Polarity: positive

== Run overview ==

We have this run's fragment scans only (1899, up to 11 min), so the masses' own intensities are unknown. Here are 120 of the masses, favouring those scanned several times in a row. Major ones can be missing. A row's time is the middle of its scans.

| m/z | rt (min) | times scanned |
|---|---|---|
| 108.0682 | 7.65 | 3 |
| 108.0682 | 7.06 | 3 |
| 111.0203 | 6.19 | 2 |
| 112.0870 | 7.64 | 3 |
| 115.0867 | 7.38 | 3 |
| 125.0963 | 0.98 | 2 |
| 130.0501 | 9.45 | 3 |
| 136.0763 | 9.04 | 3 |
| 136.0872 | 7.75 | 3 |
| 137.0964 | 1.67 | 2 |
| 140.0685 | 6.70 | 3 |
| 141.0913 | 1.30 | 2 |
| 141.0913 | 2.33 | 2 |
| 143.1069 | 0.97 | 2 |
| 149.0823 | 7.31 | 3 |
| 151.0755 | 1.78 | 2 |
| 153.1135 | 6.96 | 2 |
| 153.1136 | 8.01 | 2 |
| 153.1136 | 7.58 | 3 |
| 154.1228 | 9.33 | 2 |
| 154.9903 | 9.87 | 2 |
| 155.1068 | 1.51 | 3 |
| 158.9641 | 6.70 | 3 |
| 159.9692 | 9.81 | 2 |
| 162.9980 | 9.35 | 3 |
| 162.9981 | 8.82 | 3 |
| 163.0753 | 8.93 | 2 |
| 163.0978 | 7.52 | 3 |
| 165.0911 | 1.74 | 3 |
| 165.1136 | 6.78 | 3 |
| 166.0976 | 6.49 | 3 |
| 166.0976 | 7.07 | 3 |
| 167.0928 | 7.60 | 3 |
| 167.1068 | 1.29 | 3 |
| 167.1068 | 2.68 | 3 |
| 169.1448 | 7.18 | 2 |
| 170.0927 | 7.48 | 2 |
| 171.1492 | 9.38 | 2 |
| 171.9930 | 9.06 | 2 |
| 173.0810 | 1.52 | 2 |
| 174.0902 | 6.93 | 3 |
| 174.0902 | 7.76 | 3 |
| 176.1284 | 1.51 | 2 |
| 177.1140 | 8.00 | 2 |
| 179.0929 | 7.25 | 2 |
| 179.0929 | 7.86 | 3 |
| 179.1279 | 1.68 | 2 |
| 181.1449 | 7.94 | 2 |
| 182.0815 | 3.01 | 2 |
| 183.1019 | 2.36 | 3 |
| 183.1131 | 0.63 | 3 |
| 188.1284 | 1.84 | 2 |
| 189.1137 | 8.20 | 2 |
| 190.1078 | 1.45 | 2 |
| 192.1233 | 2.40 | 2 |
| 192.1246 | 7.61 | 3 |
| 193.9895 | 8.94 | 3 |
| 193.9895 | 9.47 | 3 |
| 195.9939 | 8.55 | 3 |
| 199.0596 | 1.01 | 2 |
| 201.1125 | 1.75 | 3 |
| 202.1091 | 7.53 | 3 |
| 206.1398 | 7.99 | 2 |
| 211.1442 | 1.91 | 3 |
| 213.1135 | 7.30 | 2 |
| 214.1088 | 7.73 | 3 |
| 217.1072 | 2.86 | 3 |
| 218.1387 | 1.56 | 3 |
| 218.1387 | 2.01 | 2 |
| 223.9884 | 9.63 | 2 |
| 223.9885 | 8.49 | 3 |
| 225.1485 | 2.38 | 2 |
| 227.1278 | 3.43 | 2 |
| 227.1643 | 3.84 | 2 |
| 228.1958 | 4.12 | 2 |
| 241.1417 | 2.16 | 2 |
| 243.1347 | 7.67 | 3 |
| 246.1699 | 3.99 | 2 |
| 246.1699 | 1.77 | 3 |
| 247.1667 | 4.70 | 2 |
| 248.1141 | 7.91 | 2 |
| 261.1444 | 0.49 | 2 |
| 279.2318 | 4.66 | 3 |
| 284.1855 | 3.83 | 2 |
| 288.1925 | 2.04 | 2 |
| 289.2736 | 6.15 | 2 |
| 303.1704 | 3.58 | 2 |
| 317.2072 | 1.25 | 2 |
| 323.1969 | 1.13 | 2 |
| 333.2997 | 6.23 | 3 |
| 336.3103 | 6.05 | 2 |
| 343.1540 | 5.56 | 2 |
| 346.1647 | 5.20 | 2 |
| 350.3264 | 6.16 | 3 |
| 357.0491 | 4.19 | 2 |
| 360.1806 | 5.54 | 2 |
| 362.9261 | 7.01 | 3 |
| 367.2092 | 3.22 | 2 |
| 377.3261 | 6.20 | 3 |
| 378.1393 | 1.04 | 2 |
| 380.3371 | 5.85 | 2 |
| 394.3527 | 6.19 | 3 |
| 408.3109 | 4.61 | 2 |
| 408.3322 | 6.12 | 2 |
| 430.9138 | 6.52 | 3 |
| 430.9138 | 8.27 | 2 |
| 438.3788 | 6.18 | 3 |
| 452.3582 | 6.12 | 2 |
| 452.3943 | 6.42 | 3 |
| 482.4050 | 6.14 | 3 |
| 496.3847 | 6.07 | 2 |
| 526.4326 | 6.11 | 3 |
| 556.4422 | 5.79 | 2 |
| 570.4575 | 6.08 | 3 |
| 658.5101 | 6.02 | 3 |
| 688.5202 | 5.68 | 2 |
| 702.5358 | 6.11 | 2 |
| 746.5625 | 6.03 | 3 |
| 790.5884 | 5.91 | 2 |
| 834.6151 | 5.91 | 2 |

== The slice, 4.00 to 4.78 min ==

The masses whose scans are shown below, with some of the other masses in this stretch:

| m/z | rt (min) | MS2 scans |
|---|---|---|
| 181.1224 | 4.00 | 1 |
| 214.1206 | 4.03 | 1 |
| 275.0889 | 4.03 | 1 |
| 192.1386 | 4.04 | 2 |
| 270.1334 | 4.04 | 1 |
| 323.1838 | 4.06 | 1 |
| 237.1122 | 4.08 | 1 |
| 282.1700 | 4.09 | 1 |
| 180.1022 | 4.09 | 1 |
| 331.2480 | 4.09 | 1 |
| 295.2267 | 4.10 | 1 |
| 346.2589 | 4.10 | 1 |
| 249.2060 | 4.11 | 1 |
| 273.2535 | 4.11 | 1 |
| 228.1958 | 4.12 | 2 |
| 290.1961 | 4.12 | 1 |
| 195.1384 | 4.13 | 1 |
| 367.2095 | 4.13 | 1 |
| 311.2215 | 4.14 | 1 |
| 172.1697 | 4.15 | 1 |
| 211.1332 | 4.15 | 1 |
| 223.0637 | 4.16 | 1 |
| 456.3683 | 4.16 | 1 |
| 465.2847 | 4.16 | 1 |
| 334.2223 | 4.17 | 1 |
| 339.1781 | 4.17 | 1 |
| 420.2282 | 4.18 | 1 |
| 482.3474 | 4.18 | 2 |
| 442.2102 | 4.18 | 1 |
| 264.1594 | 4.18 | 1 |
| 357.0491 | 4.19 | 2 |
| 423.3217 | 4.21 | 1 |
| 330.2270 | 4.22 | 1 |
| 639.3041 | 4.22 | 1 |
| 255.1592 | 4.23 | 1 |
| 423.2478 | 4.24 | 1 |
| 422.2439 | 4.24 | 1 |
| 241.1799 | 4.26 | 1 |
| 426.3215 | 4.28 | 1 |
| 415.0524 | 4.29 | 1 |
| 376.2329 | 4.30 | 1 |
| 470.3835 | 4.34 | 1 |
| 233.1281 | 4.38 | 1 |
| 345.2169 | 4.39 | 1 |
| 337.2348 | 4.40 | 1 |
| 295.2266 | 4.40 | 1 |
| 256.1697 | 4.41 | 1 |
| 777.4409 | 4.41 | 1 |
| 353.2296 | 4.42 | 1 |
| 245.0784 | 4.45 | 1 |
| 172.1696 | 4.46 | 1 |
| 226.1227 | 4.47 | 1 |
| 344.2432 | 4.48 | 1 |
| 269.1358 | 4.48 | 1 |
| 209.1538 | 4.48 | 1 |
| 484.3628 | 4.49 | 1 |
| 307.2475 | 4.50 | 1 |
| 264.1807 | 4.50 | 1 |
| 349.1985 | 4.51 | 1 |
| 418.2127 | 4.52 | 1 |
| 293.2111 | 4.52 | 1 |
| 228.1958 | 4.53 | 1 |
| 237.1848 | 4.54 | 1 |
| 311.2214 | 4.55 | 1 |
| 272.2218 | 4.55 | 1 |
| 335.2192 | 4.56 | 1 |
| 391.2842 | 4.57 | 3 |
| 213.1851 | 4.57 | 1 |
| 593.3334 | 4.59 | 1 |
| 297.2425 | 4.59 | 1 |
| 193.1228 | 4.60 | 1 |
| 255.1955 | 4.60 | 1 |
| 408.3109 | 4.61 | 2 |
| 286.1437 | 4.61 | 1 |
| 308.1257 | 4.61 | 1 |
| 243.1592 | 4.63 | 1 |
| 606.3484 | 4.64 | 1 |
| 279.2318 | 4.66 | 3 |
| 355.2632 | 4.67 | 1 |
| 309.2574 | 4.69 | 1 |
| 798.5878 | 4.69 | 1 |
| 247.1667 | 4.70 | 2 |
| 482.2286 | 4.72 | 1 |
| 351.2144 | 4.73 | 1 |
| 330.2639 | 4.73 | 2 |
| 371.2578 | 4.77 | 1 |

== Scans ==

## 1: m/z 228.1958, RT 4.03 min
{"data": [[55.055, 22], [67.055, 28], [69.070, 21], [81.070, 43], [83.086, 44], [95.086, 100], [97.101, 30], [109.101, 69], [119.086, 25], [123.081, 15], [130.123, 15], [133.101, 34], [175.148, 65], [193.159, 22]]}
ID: The ion is C13H26NO2+. Likely class: Fatty Acyls.
Annotated peaks:
55.055 = C4H7+
67.055 = C5H7+
69.070 = C5H9+
81.070 = C6H9+
83.086 = C6H11+
95.086 = C7H11+
97.101 = C7H13+
109.101 = C8H13+
119.086 = C9H11+
123.081 = C8H11O+
130.123 = C7H16NO+ (loss of C6H10O)
133.101 = C10H13+
175.148 = C13H19+ (loss of 2 H2O + NH3)
193.159 = C13H21O+ (loss of H2O + NH3)

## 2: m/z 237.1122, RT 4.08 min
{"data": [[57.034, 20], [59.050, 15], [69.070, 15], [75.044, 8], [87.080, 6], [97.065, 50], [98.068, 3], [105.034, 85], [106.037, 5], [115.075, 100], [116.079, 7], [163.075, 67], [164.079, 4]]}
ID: C13H17O4+; most likely C13H16O4 as [M+H]+. No structure assigned.
Annotated peaks:
57.034 = C3H5O+
59.050 = C3H7O+
69.070 = C5H9+
75.044 = C3H7O2+
87.080 = C5H11O+
97.065 = C6H9O+
105.034 = C7H5O+
115.075 = C6H11O2+
163.075 = C10H11O2+ (loss of C3H6O2)

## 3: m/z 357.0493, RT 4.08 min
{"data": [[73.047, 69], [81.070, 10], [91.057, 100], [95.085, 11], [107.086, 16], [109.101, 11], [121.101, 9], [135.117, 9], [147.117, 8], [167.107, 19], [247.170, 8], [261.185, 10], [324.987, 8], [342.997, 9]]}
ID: Low-mass fragments fit 147.117 C11H15+, 135.117 C10H15+, 121.101 C9H13+, 109.101 C8H13+, 107.086 C8H11+, 95.085 C7H11+, 81.070 C6H9+.

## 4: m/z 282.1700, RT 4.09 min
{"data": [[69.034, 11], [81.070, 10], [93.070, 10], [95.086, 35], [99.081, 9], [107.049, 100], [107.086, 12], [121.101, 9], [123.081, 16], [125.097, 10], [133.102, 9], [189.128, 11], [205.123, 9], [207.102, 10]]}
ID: The ion is C15H24NO4+.
Annotated peaks:
69.034 = C4H5O+
81.070 = C6H9+
93.070 = C7H9+
95.086 = C7H11+
99.081 = C6H11O+
107.049 = C7H7O+
107.086 = C8H11+
121.101 = C9H13+
123.081 = C8H11O+
125.097 = C8H13O+
133.102 = C10H13+
189.128 = C13H17O+ (loss of C2H7NO3)
205.123 = C13H17O2+ (loss of C2H7NO2)
207.102 = C12H15O3+ (loss of C3H9NO)

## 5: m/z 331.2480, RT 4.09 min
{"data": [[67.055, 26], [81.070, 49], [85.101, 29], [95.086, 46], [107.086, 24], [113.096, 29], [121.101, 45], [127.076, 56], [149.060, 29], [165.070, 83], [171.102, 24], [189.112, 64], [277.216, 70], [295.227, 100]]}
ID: C18H35O5+; most likely C18H34O5 as [M+H]+. No structure assigned.
Annotated peaks:
67.055 = C5H7+
81.070 = C6H9+
85.101 = C6H13+
95.086 = C7H11+
107.086 = C8H11+
113.096 = C7H13O+
121.101 = C9H13+
127.076 = C7H11O2+
149.060 = C9H9O2+
171.102 = C9H15O3+
189.112 = C9H17O4+
277.216 = C18H29O2+ (loss of 3 H2O)
295.227 = C18H31O3+ (loss of 2 H2O)

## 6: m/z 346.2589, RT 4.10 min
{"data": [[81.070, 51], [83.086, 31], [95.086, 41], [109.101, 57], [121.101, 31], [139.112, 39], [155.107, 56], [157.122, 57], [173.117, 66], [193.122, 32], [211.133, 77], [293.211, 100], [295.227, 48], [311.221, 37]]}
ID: C18H36NO5+; most likely C18H32O5 as [M+NH4]+. No structure assigned.
Annotated peaks:
81.070 = C6H9+
83.086 = C6H11+
95.086 = C7H11+
109.101 = C8H13+
121.101 = C9H13+
139.112 = C9H15O+
155.107 = C9H15O2+
157.122 = C9H17O2+
173.117 = C9H17O3+
293.211 = C18H29O3+ (loss of 2 H2O + NH3)
311.221 = C18H31O4+ (loss of H2O + NH3)

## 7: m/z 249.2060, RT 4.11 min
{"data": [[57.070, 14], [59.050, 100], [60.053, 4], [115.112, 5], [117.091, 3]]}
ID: C13H29O4+; most likely C13H28O4 as [M+H]+. No structure assigned.
Annotated peaks:
57.070 = C4H9+
59.050 = C3H7O+
115.112 = C7H15O+
Candidates for C13H28O4 [M+H]+, with the chance of each:
Tri(propylene glycol) butyl ether, CCCCOCC(C)OCC(C)OCC(C)O 11%
2-[2-(2-butoxypropoxy)propoxy]propan-1-ol, CCCCOC(C)COC(C)COC(C)CO 4%
3-[3-(3-butoxypropoxy)propoxy]propan-1-ol, CCCCOCCCOCCCOCCCO 3%
other 82%

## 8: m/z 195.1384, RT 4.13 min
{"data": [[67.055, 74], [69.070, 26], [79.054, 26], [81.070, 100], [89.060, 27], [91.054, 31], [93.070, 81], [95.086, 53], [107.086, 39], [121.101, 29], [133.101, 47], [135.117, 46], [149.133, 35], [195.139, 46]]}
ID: The ion is C12H19O2+.
Annotated peaks:
67.055 = C5H7+
69.070 = C5H9+
79.054 = C6H7+
81.070 = C6H9+
91.054 = C7H7+
93.070 = C7H9+
95.086 = C7H11+
107.086 = C8H11+ (loss of C4H8O2)
121.101 = C9H13+ (loss of C3H6O2)
133.101 = C10H13+ (loss of C2H6O2)
135.117 = C10H15+ (loss of C2H4O2)
149.133 = C11H17+ (loss of CH2O2)
195.139 = C12H19O2+ precursor

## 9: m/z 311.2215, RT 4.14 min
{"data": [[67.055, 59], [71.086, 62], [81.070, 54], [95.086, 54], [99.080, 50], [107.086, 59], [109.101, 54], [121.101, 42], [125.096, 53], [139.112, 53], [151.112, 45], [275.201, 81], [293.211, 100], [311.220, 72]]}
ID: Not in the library, but it fragments like FA 18:3;O offset by +15.9949 = +O. That gives C18H30O4 ([M+H]+). The formula is firmer than the structure.
Annotated peaks:
67.055 = C5H7+
71.086 = C5H11+
81.070 = C6H9+
95.086 = C7H11+
99.080 = C6H11O+
107.086 = C8H11+
109.101 = C8H13+
121.101 = C9H13+
125.096 = C8H13O+
139.112 = C9H15O+
151.112 = C10H15O+
293.211 = C18H29O3+ (loss of H2O)
311.220 = C18H31O4+ precursor

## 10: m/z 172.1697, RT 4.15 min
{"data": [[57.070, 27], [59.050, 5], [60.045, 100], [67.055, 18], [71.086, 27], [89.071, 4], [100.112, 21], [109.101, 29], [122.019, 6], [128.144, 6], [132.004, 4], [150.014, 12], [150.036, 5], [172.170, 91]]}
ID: C10H22NO+; most likely C10H21NO as [M+H]+. No structure assigned.
Annotated peaks:
57.070 = C4H9+
59.050 = C3H7O+
60.045 = C2H6NO+
67.055 = C5H7+
71.086 = C5H11+
100.112 = C6H14N+ (loss of C4H8O)
109.101 = C8H13+
128.144 = C8H18N+ (loss of C2H4O)
172.170 = C10H22NO+ precursor

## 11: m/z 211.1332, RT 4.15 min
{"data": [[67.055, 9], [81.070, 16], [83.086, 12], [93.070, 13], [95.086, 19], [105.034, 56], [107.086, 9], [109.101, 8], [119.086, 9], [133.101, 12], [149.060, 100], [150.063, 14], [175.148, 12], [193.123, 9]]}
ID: C12H19O3+; most likely C12H18O3 as [M+H]+. No structure assigned.
Annotated peaks:
67.055 = C5H7+
81.070 = C6H9+
83.086 = C6H11+
93.070 = C7H9+
95.086 = C7H11+
105.034 = C7H5O+
107.086 = C8H11+
109.101 = C8H13+
119.086 = C9H11+ (loss of C3H8O3)
133.101 = C10H13+ (loss of C2H6O3)
149.060 = C9H9O2+
193.123 = C12H17O2+ (loss of H2O)

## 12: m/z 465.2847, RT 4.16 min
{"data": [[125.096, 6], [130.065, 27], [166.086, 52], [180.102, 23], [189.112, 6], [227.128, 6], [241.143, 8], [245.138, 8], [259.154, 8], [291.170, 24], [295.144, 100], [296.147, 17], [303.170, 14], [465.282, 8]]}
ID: Low-mass fragments fit 166.086 C9H12NO2+, 130.065 C9H8N+, 125.096 C8H13O+. Often a marker: 130.065 (indole methylene); isomers are possible.

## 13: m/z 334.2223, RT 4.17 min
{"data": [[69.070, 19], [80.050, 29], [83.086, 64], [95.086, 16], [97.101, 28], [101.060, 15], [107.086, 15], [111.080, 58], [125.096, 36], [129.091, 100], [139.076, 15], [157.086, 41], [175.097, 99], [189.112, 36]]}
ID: The ion is C16H32NO6+.
Annotated peaks:
69.070 = C5H9+
83.086 = C6H11+
95.086 = C7H11+
97.101 = C7H13+
101.060 = C5H9O2+
107.086 = C8H11+
111.080 = C7H11O+
125.096 = C8H13O+
129.091 = C7H13O2+
139.076 = C8H11O2+
157.086 = C8H13O3+
175.097 = C8H15O4+
189.112 = C9H17O4+

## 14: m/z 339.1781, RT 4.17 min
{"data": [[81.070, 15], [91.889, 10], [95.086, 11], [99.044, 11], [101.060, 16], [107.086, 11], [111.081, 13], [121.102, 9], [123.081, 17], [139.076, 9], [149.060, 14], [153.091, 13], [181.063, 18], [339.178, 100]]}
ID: C16H28NaO6+; most likely C16H28O6 as [M+Na]+. No structure assigned. Another ion of the same compound would help confirm this.
Annotated peaks:
81.070 = C6H9+
95.086 = C7H11+
99.044 = C5H7O2+
101.060 = C5H9O2+
107.086 = C8H11+
111.081 = C7H11O+
121.102 = C9H13+
123.081 = C8H11O+
139.076 = C8H11O2+
149.060 = C9H9O2+
153.091 = C9H13O2+
339.178 = C16H28NaO6+ precursor

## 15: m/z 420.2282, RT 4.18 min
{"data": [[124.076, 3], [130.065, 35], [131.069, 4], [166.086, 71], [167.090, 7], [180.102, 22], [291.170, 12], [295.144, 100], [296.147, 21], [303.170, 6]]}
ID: Tentative composition C25H30N3O3+.
Annotated peaks:
130.065 = C9H8N+
166.086 = C9H12NO2+
180.102 = C10H14NO2+
291.170 = C16H23N2O3+
295.144 = C18H19N2O2+
303.170 = C17H23N2O3+

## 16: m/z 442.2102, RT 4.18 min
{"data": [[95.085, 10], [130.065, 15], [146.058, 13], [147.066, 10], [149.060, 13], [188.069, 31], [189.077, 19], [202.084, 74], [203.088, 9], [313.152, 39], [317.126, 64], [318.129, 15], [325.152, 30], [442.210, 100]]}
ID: C25H29N3NaO3+; most likely C25H29N3O3 as [M+Na]+. No structure assigned.
Annotated peaks:
95.085 = C7H11+
130.065 = C9H8N+
146.058 = C7H9NNaO+
149.060 = C9H9O2+
188.069 = C9H11NNaO2+
189.077 = C9H12NNaO2+•
202.084 = C10H13NNaO2+
313.152 = C16H22N2NaO3+
317.126 = C18H18N2NaO2+
325.152 = C17H22N2NaO3+
442.210 = C25H29N3NaO3+ precursor

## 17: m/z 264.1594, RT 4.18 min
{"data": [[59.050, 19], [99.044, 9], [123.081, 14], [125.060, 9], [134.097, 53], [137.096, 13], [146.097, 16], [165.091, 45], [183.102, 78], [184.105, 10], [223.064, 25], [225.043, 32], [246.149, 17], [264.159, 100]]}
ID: C15H22NO3+; most likely C15H21NO3 as [M+H]+. No structure assigned.
Annotated peaks:
59.050 = C3H7O+
99.044 = C5H7O2+
123.081 = C8H11O+
125.060 = C7H9O2+
134.097 = C9H12N+
137.096 = C9H13O+
146.097 = C10H12N+
165.091 = C10H13O2+ (loss of C5H9NO)
183.102 = C10H15O3+ (loss of C5H7N)
246.149 = C15H20NO2+ (loss of H2O)
264.159 = C15H22NO3+ precursor

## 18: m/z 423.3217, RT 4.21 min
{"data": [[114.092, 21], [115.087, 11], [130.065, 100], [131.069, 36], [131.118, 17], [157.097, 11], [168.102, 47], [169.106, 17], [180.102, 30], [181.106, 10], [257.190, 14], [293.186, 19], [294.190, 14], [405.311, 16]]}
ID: Tentative composition C24H43N2O4+. This scan alone may not settle the call.
Annotated peaks:
114.092 = C6H12NO+
115.087 = C5H11N2O+
130.065 = C9H8N+
131.118 = C6H15N2O+
157.097 = C7H13N2O2+
168.102 = C9H14NO2+
180.102 = C10H14NO2+
293.186 = C16H25N2O3+
405.311 = C24H41N2O3+ (loss of H2O)

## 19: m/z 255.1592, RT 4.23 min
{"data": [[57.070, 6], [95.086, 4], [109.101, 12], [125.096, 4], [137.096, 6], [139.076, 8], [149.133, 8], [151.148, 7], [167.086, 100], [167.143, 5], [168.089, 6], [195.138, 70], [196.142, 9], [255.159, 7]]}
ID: C14H23O4+; most likely C14H22O4 as [M+H]+. No structure assigned.
Annotated peaks:
57.070 = C4H9+
95.086 = C7H11+
109.101 = C8H13+
137.096 = C9H13O+
139.076 = C8H11O2+
149.133 = C11H17+
151.148 = C11H19+
167.086 = C13H11+
167.143 = C11H19O+ (loss of C3H4O3)
195.138 = C12H19O2+ (loss of C2H4O2)
255.159 = C14H23O4+ precursor

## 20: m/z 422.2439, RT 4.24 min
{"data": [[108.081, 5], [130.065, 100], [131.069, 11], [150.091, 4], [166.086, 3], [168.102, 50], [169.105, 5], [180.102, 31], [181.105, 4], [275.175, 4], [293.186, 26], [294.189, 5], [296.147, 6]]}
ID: C25H32N3O3+; most likely C25H31N3O3 as [M+H]+. No structure assigned.
Annotated peaks:
108.081 = C7H10N+
130.065 = C9H8N+
168.102 = C9H14NO2+
180.102 = C10H14NO2+
293.186 = C16H25N2O3+

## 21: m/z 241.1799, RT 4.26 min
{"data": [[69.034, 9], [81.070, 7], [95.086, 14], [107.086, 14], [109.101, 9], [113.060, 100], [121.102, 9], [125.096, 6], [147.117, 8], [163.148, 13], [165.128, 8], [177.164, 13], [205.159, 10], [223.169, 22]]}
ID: The ion is C14H25O3+.
Annotated peaks:
69.034 = C4H5O+
81.070 = C6H9+
95.086 = C7H11+
107.086 = C8H11+
109.101 = C8H13+
113.060 = C6H9O2+
121.102 = C9H13+
125.096 = C8H13O+
147.117 = C11H15+
163.148 = C12H19+ (loss of C2H6O3)
165.128 = C11H17O+ (loss of C3H8O2)
177.164 = C13H21+ (loss of CH2O2 + H2O)
205.159 = C14H21O+ (loss of 2 H2O)
223.169 = C14H23O2+ (loss of H2O)

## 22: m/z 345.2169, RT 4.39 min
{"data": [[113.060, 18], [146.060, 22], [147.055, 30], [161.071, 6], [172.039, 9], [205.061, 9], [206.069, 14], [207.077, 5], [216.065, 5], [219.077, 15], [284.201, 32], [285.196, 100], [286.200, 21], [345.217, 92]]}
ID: C20H29N2O3+; most likely C20H28N2O3 as [M+H]+. No structure assigned.
Annotated peaks:
113.060 = C6H9O2+
146.060 = C9H8NO+
147.055 = C8H7N2O+
161.071 = C9H9N2O+
172.039 = C10H6NO2+
205.061 = C10H9N2O3+
206.069 = C10H10N2O3+•
207.077 = C10H11N2O3+
216.065 = C12H10NO3+
219.077 = C11H11N2O3+
284.201 = C19H26NO+ (loss of CH3NO2)
285.196 = C18H25N2O+ (loss of C2H4O2)
345.217 = C20H29N2O3+ precursor

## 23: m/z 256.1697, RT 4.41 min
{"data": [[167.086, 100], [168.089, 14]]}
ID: The ion is C17H22NO+.
Annotated peaks:
167.086 = C13H11+ (loss of C4H11NO)

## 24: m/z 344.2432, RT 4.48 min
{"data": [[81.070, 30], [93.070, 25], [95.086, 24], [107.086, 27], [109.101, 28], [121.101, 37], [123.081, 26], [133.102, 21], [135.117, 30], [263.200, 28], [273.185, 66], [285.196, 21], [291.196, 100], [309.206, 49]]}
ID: C18H34NO5+; most likely C18H30O5 as [M+NH4]+. No structure assigned.
Annotated peaks:
81.070 = C6H9+
93.070 = C7H9+
95.086 = C7H11+
107.086 = C8H11+
109.101 = C8H13+
121.101 = C9H13+
123.081 = C8H11O+
133.102 = C10H13+
135.117 = C10H15+
263.200 = C17H27O2+
273.185 = C18H25O2+
291.196 = C18H27O3+ (loss of 2 H2O + NH3)
309.206 = C18H29O4+ (loss of H2O + NH3)

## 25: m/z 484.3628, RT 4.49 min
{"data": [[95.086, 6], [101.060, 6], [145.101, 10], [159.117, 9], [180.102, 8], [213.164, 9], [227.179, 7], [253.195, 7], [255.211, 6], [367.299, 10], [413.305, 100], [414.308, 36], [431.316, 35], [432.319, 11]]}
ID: C27H50NO6+; most likely C27H46O6 as [M+NH4]+. No structure assigned.
Annotated peaks:
95.086 = C7H11+
101.060 = C5H9O2+
145.101 = C11H13+
159.117 = C12H15+
180.102 = C10H14NO2+
213.164 = C16H21+
227.179 = C17H23+
253.195 = C19H25+
255.211 = C19H27+
367.299 = C26H39O+
413.305 = C27H41O3+
431.316 = C27H43O4+ (loss of 2 H2O + NH3)
Candidates for C27H46O6 [M+NH4]+, with the chance of each:
CC(CCC(O)C(C)C(=O)O)C1CCC2C3C(O)CC4CC(O)CCC4(C)C3CC(O)C12C 13%
CC(CCCC(C)(O)C(=O)O)C1CCC2C3C(O)CC4CC(O)CCC4(C)C3CC(O)C12C 11%
CC(CCC(O)C(C)C(=O)O)C1C(O)CC2C3C(O)CC4CC(O)CCC4(C)C3CCC21C 3%
other 73%

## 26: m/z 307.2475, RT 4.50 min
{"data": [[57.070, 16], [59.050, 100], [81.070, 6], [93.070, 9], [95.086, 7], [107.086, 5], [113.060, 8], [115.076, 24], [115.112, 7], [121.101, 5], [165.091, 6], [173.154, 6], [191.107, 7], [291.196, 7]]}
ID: C16H35O5+; most likely C16H34O5 as [M+H]+. No structure assigned.
Annotated peaks:
57.070 = C4H9+
59.050 = C3H7O+
81.070 = C6H9+
93.070 = C7H9+
95.086 = C7H11+
107.086 = C8H11+
113.060 = C6H9O2+
115.076 = C6H11O2+
115.112 = C7H15O+
121.101 = C9H13+
173.154 = C10H21O2+
Candidates for C16H34O5 [M+H]+, with the chance of each:
3-[3-[3-(3-butoxypropoxy)propoxy]propoxy]propan-1-ol, CCCCOCCCOCCCOCCCOCCCO 22%
CCCCOCC(C)OCC(C)OCC(C)OCC(C)O 14%
other 64%

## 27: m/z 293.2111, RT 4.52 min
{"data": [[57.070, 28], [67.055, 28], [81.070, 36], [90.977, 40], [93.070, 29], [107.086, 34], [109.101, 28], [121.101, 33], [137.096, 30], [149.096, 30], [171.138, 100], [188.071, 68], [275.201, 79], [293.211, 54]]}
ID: The ion is C18H29O3+.
Annotated peaks:
57.070 = C4H9+
67.055 = C5H7+
81.070 = C6H9+
93.070 = C7H9+
107.086 = C8H11+
109.101 = C8H13+
121.101 = C9H13+
137.096 = C9H13O+
149.096 = C10H13O+
171.138 = C10H19O2+
275.201 = C18H27O2+ (loss of H2O)
293.211 = C18H29O3+ precursor

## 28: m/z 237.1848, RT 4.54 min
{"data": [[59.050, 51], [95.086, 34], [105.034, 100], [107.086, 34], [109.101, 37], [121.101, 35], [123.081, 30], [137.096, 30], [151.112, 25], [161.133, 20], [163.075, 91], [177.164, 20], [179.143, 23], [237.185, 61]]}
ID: The ion is C15H25O2+.
Annotated peaks:
59.050 = C3H7O+
95.086 = C7H11+
105.034 = C7H5O+
107.086 = C8H11+
109.101 = C8H13+
121.101 = C9H13+
123.081 = C8H11O+
137.096 = C9H13O+
151.112 = C10H15O+ (loss of C5H10O)
161.133 = C12H17+ (loss of C3H8O2)
177.164 = C13H21+ (loss of C2H4O2)
179.143 = C12H19O+ (loss of C3H6O)
237.185 = C15H25O2+ precursor

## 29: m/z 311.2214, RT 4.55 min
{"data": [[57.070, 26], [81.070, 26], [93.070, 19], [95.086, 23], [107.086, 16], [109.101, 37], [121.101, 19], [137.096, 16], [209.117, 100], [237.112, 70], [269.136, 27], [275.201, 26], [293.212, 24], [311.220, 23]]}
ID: The ion is C18H31O4+.
Annotated peaks:
57.070 = C4H9+
81.070 = C6H9+
93.070 = C7H9+
95.086 = C7H11+
107.086 = C8H11+
109.101 = C8H13+
121.101 = C9H13+
137.096 = C9H13O+
209.117 = C12H17O3+
275.201 = C18H27O2+ (loss of 2 H2O)
293.212 = C18H29O3+ (loss of H2O)
311.220 = C18H31O4+ precursor

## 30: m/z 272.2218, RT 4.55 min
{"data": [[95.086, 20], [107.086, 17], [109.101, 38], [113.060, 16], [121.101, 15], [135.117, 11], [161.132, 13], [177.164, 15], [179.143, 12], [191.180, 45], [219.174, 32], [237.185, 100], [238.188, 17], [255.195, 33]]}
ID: C15H30NO3+; most likely C15H26O3 as [M+NH4]+. No structure assigned.
Annotated peaks:
95.086 = C7H11+
107.086 = C8H11+
109.101 = C8H13+
113.060 = C6H9O2+
121.101 = C9H13+
135.117 = C10H15+
161.132 = C12H17+
177.164 = C13H21+
179.143 = C12H19O+
191.180 = C14H23+
219.174 = C15H23O+ (loss of 2 H2O + NH3)
237.185 = C15H25O2+ (loss of H2O + NH3)
255.195 = C15H27O3+ (loss of NH3)

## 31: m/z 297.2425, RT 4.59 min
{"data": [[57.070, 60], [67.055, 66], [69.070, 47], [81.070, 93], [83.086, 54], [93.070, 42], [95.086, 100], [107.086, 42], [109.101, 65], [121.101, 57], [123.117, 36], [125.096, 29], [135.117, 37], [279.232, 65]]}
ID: The ion is C18H33O3+.
Annotated peaks:
57.070 = C4H9+
67.055 = C5H7+
69.070 = C5H9+
81.070 = C6H9+
83.086 = C6H11+
93.070 = C7H9+
95.086 = C7H11+
107.086 = C8H11+
109.101 = C8H13+
121.101 = C9H13+
123.117 = C9H15+
125.096 = C8H13O+
135.117 = C10H15+
279.232 = C18H31O2+ (loss of H2O)

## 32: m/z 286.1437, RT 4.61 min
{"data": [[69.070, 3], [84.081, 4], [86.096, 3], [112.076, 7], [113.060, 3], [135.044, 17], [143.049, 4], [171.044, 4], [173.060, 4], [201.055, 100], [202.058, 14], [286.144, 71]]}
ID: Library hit: Piperine; C17H19NO3; [M+H]+; O=C(C=CC=Cc1ccc2c(c1)OCO2)N1CCCCC1.
Annotated peaks:
69.070 = C5H9+
84.081 = C5H10N+ tetrahydropyridinium (piperidine type)
86.096 = C5H12N+
112.076 = C6H10NO+
135.044 = C8H7O2+
143.049 = C10H7O+
171.044 = C11H7O2+
173.060 = C11H9O2+
201.055 = C12H9O3+ (loss of C5H11N)
286.144 = C17H20NO3+ precursor

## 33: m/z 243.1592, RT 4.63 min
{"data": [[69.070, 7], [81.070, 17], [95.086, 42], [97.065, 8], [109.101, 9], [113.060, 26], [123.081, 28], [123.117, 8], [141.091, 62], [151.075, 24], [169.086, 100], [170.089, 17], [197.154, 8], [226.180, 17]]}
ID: C13H23O4+; most likely C13H22O4 as [M+H]+. No structure assigned.
Annotated peaks:
69.070 = C5H9+
81.070 = C6H9+
95.086 = C7H11+
97.065 = C6H9O+
109.101 = C8H13+
113.060 = C6H9O2+
123.081 = C8H11O+
123.117 = C9H15+
141.091 = C8H13O2+
169.086 = C9H13O3+ (loss of C4H10O)
197.154 = C12H21O2+ (loss of CH2O2)

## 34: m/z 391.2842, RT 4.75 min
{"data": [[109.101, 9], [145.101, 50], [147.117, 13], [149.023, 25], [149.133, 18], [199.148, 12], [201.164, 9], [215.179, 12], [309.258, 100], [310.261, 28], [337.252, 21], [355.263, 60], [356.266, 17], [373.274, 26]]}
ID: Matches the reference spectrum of 12-Ketolithocholic acid. Formula C24H38O4, ion [M+H]+, structure CC(CCC(=O)O)C1CCC2C3CCC4CC(O)CCC4(C)C3CC(=O)C12C.
Annotated peaks:
109.101 = C8H13+
145.101 = C11H13+
147.117 = C11H15+
149.133 = C11H17+
199.148 = C15H19+
201.164 = C15H21+
215.179 = C16H23+
309.258 = C23H33+
337.252 = C24H33O+ (loss of 3 H2O)
355.263 = C24H35O2+ (loss of 2 H2O)
373.274 = C24H37O3+ (loss of H2O)

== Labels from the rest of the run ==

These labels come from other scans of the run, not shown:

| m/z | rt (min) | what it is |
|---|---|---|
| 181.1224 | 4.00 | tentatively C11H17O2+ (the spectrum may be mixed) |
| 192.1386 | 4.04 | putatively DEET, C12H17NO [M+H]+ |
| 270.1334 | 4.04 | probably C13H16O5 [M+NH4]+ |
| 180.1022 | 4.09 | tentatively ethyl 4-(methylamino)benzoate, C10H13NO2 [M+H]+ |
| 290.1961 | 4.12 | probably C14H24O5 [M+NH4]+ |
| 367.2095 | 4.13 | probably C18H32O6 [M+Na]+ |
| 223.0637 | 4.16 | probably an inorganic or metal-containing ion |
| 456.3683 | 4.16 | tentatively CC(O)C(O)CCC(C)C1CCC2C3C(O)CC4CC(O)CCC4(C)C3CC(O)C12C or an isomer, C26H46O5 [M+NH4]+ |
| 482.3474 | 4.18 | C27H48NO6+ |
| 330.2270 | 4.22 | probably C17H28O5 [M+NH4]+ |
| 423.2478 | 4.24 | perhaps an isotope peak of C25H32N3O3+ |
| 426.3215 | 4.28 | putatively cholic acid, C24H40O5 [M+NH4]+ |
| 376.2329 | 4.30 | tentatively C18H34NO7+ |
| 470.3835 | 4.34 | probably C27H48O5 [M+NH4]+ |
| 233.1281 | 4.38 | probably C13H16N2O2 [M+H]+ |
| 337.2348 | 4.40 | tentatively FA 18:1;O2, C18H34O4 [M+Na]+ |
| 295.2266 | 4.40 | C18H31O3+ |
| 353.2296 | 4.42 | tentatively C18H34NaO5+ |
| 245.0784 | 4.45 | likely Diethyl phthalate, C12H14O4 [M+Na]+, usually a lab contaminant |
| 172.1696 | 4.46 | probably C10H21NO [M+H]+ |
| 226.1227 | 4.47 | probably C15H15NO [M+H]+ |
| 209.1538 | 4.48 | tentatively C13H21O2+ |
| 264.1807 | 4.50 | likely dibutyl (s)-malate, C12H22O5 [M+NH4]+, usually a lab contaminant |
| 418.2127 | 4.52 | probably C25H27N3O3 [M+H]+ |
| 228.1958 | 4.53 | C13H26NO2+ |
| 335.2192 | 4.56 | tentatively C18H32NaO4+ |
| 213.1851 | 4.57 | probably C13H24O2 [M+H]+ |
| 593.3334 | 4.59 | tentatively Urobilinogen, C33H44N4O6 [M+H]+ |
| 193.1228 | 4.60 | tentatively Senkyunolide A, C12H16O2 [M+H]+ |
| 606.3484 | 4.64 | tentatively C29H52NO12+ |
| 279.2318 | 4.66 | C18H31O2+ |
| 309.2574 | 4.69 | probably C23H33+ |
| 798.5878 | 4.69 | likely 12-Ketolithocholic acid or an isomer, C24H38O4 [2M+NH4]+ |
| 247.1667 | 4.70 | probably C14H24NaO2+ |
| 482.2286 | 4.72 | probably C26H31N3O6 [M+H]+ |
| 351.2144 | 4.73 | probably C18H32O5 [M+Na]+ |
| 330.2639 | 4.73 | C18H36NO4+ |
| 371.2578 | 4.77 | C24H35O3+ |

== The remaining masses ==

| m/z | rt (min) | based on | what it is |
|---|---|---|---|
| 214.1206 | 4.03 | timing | probably [M+Na]+ of the molecule that gives 192.1386 (putatively DEET) |
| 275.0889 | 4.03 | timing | probably [M+Na]+ of the molecule that gives 270.1334 (C13H16O5) |
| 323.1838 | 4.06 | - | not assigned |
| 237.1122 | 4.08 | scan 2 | probably C13H16O4 [M+H]+ |
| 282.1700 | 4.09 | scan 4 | C15H24NO4+ |
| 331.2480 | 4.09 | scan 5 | probably C18H34O5 [M+H]+ |
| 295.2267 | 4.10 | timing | probably [M+H-2H2O]+ of the molecule that gives 331.2480 (C18H34O5) |
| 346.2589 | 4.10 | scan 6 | probably C18H32O5 [M+NH4]+ |
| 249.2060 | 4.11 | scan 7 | probably C13H28O4 [M+H]+ |
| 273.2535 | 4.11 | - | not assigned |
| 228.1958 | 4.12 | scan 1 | C13H26NO2+ |
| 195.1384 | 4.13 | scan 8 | C12H19O2+ |
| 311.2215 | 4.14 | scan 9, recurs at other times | probably C18H30O4 [M+H]+ (perhaps background, or a peak's tail) |
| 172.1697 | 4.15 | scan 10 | probably C10H21NO [M+H]+ |
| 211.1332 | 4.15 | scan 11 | probably C12H18O3 [M+H]+ |
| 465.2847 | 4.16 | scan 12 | not assigned |
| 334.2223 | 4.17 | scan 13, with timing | probably [M+NH4]+ of the molecule that gives 339.1781 (C16H28O6) |
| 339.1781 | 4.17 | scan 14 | probably C16H28O6 [M+Na]+ |
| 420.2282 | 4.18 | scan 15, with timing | probably [M+H]+ of the molecule that gives 442.2102 (C25H29N3O3) |
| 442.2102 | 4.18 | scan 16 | probably C25H29N3O3 [M+Na]+ |
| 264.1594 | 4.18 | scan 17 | probably C15H21NO3 [M+H]+ |
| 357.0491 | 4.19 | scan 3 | not assigned |
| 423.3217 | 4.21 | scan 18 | tentatively C24H43N2O4+ |
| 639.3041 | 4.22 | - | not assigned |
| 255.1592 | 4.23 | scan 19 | probably C14H22O4 [M+H]+ |
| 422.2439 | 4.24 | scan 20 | probably C25H31N3O3 [M+H]+ |
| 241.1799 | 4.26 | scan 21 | C14H25O3+ |
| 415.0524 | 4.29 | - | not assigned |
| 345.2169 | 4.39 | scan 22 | probably C20H28N2O3 [M+H]+ |
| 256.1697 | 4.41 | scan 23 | C17H22NO+ |
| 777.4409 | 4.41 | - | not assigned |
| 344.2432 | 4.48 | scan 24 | probably C18H30O5 [M+NH4]+ |
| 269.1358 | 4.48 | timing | probably [M+Na]+ of the molecule that gives 264.1807 (likely dibutyl (s)-malate), usually a lab contaminant |
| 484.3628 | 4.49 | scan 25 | probably C27H46O6 [M+NH4]+ |
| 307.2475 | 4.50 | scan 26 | probably C16H34O5 [M+H]+ |
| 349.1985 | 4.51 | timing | probably [M+Na]+ of the molecule that gives 344.2432 (C18H30O5) |
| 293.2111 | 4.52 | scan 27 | C18H29O3+ |
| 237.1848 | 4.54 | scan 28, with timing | probably [M+H-H2O]+ of the molecule that gives 272.2218 (C15H26O3) |
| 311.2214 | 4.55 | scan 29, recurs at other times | C18H31O4+ (perhaps background, or a peak's tail) |
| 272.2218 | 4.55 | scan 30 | probably C15H26O3 [M+NH4]+ |
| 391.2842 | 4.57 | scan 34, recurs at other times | putatively 12-Ketolithocholic acid, C24H38O4 [M+H]+ (perhaps background, or a peak's tail) |
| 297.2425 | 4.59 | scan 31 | C18H33O3+ |
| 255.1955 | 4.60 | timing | probably [M+H]+ of the molecule that gives 272.2218 (C15H26O3) |
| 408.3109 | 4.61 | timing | probably [M+NH4]+ of the molecule that gives 798.5878 (likely 12-Ketolithocholic acid or an isomer) |
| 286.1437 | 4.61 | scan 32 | putatively Piperine, C17H19NO3 [M+H]+ |
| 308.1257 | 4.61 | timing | probably [M+Na]+ of the molecule that gives 286.1437 (putatively Piperine) |
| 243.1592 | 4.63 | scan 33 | probably C13H22O4 [M+H]+ |
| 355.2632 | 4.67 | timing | probably [M+H-2H2O]+ of the molecule that gives 798.5878 (likely 12-Ketolithocholic acid or an isomer) |

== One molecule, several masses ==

- At 4.04 min, 2 masses probably come from one molecule, putatively DEET (C12H17NO): 192.1386 [M+H]+ and 214.1206 [M+Na]+.
- At 4.04 min, 2 masses probably come from one molecule, C13H16O5: 270.1334 [M+NH4]+ and 275.0889 [M+Na]+.
- At 4.09 min, 2 masses probably come from one molecule, C18H34O5: 331.2480 [M+H]+ and 295.2267 [M+H-2H2O]+.
- At 4.17 min, 2 masses probably come from one molecule, C16H28O6: 339.1781 [M+Na]+ and 334.2223 [M+NH4]+.
- At 4.18 min, 2 masses probably come from one molecule, C25H29N3O3: 442.2102 [M+Na]+ and 420.2282 [M+H]+.
- At 4.48 min, 2 masses probably come from one molecule, C18H30O5: 344.2432 [M+NH4]+ and 349.1985 [M+Na]+.
- At 4.50 min, 2 masses probably come from one molecule, likely dibutyl (s)-malate (C12H22O5), usually a lab contaminant: 264.1807 [M+NH4]+ and 269.1358 [M+Na]+.
- At 4.55 min, 3 masses probably come from one molecule, C15H26O3: 272.2218 [M+NH4]+, 255.1955 [M+H]+ and 237.1848 [M+H-H2O]+.
- At 4.61 min, 2 masses probably come from one molecule, putatively Piperine (C17H19NO3): 286.1437 [M+H]+ and 308.1257 [M+Na]+.
- At 4.69 min, 3 masses probably come from one molecule, likely 12-Ketolithocholic acid or an isomer (C24H38O4): 798.5878 [2M+NH4]+, 408.3109 [M+NH4]+ and 355.2632 [M+H-2H2O]+.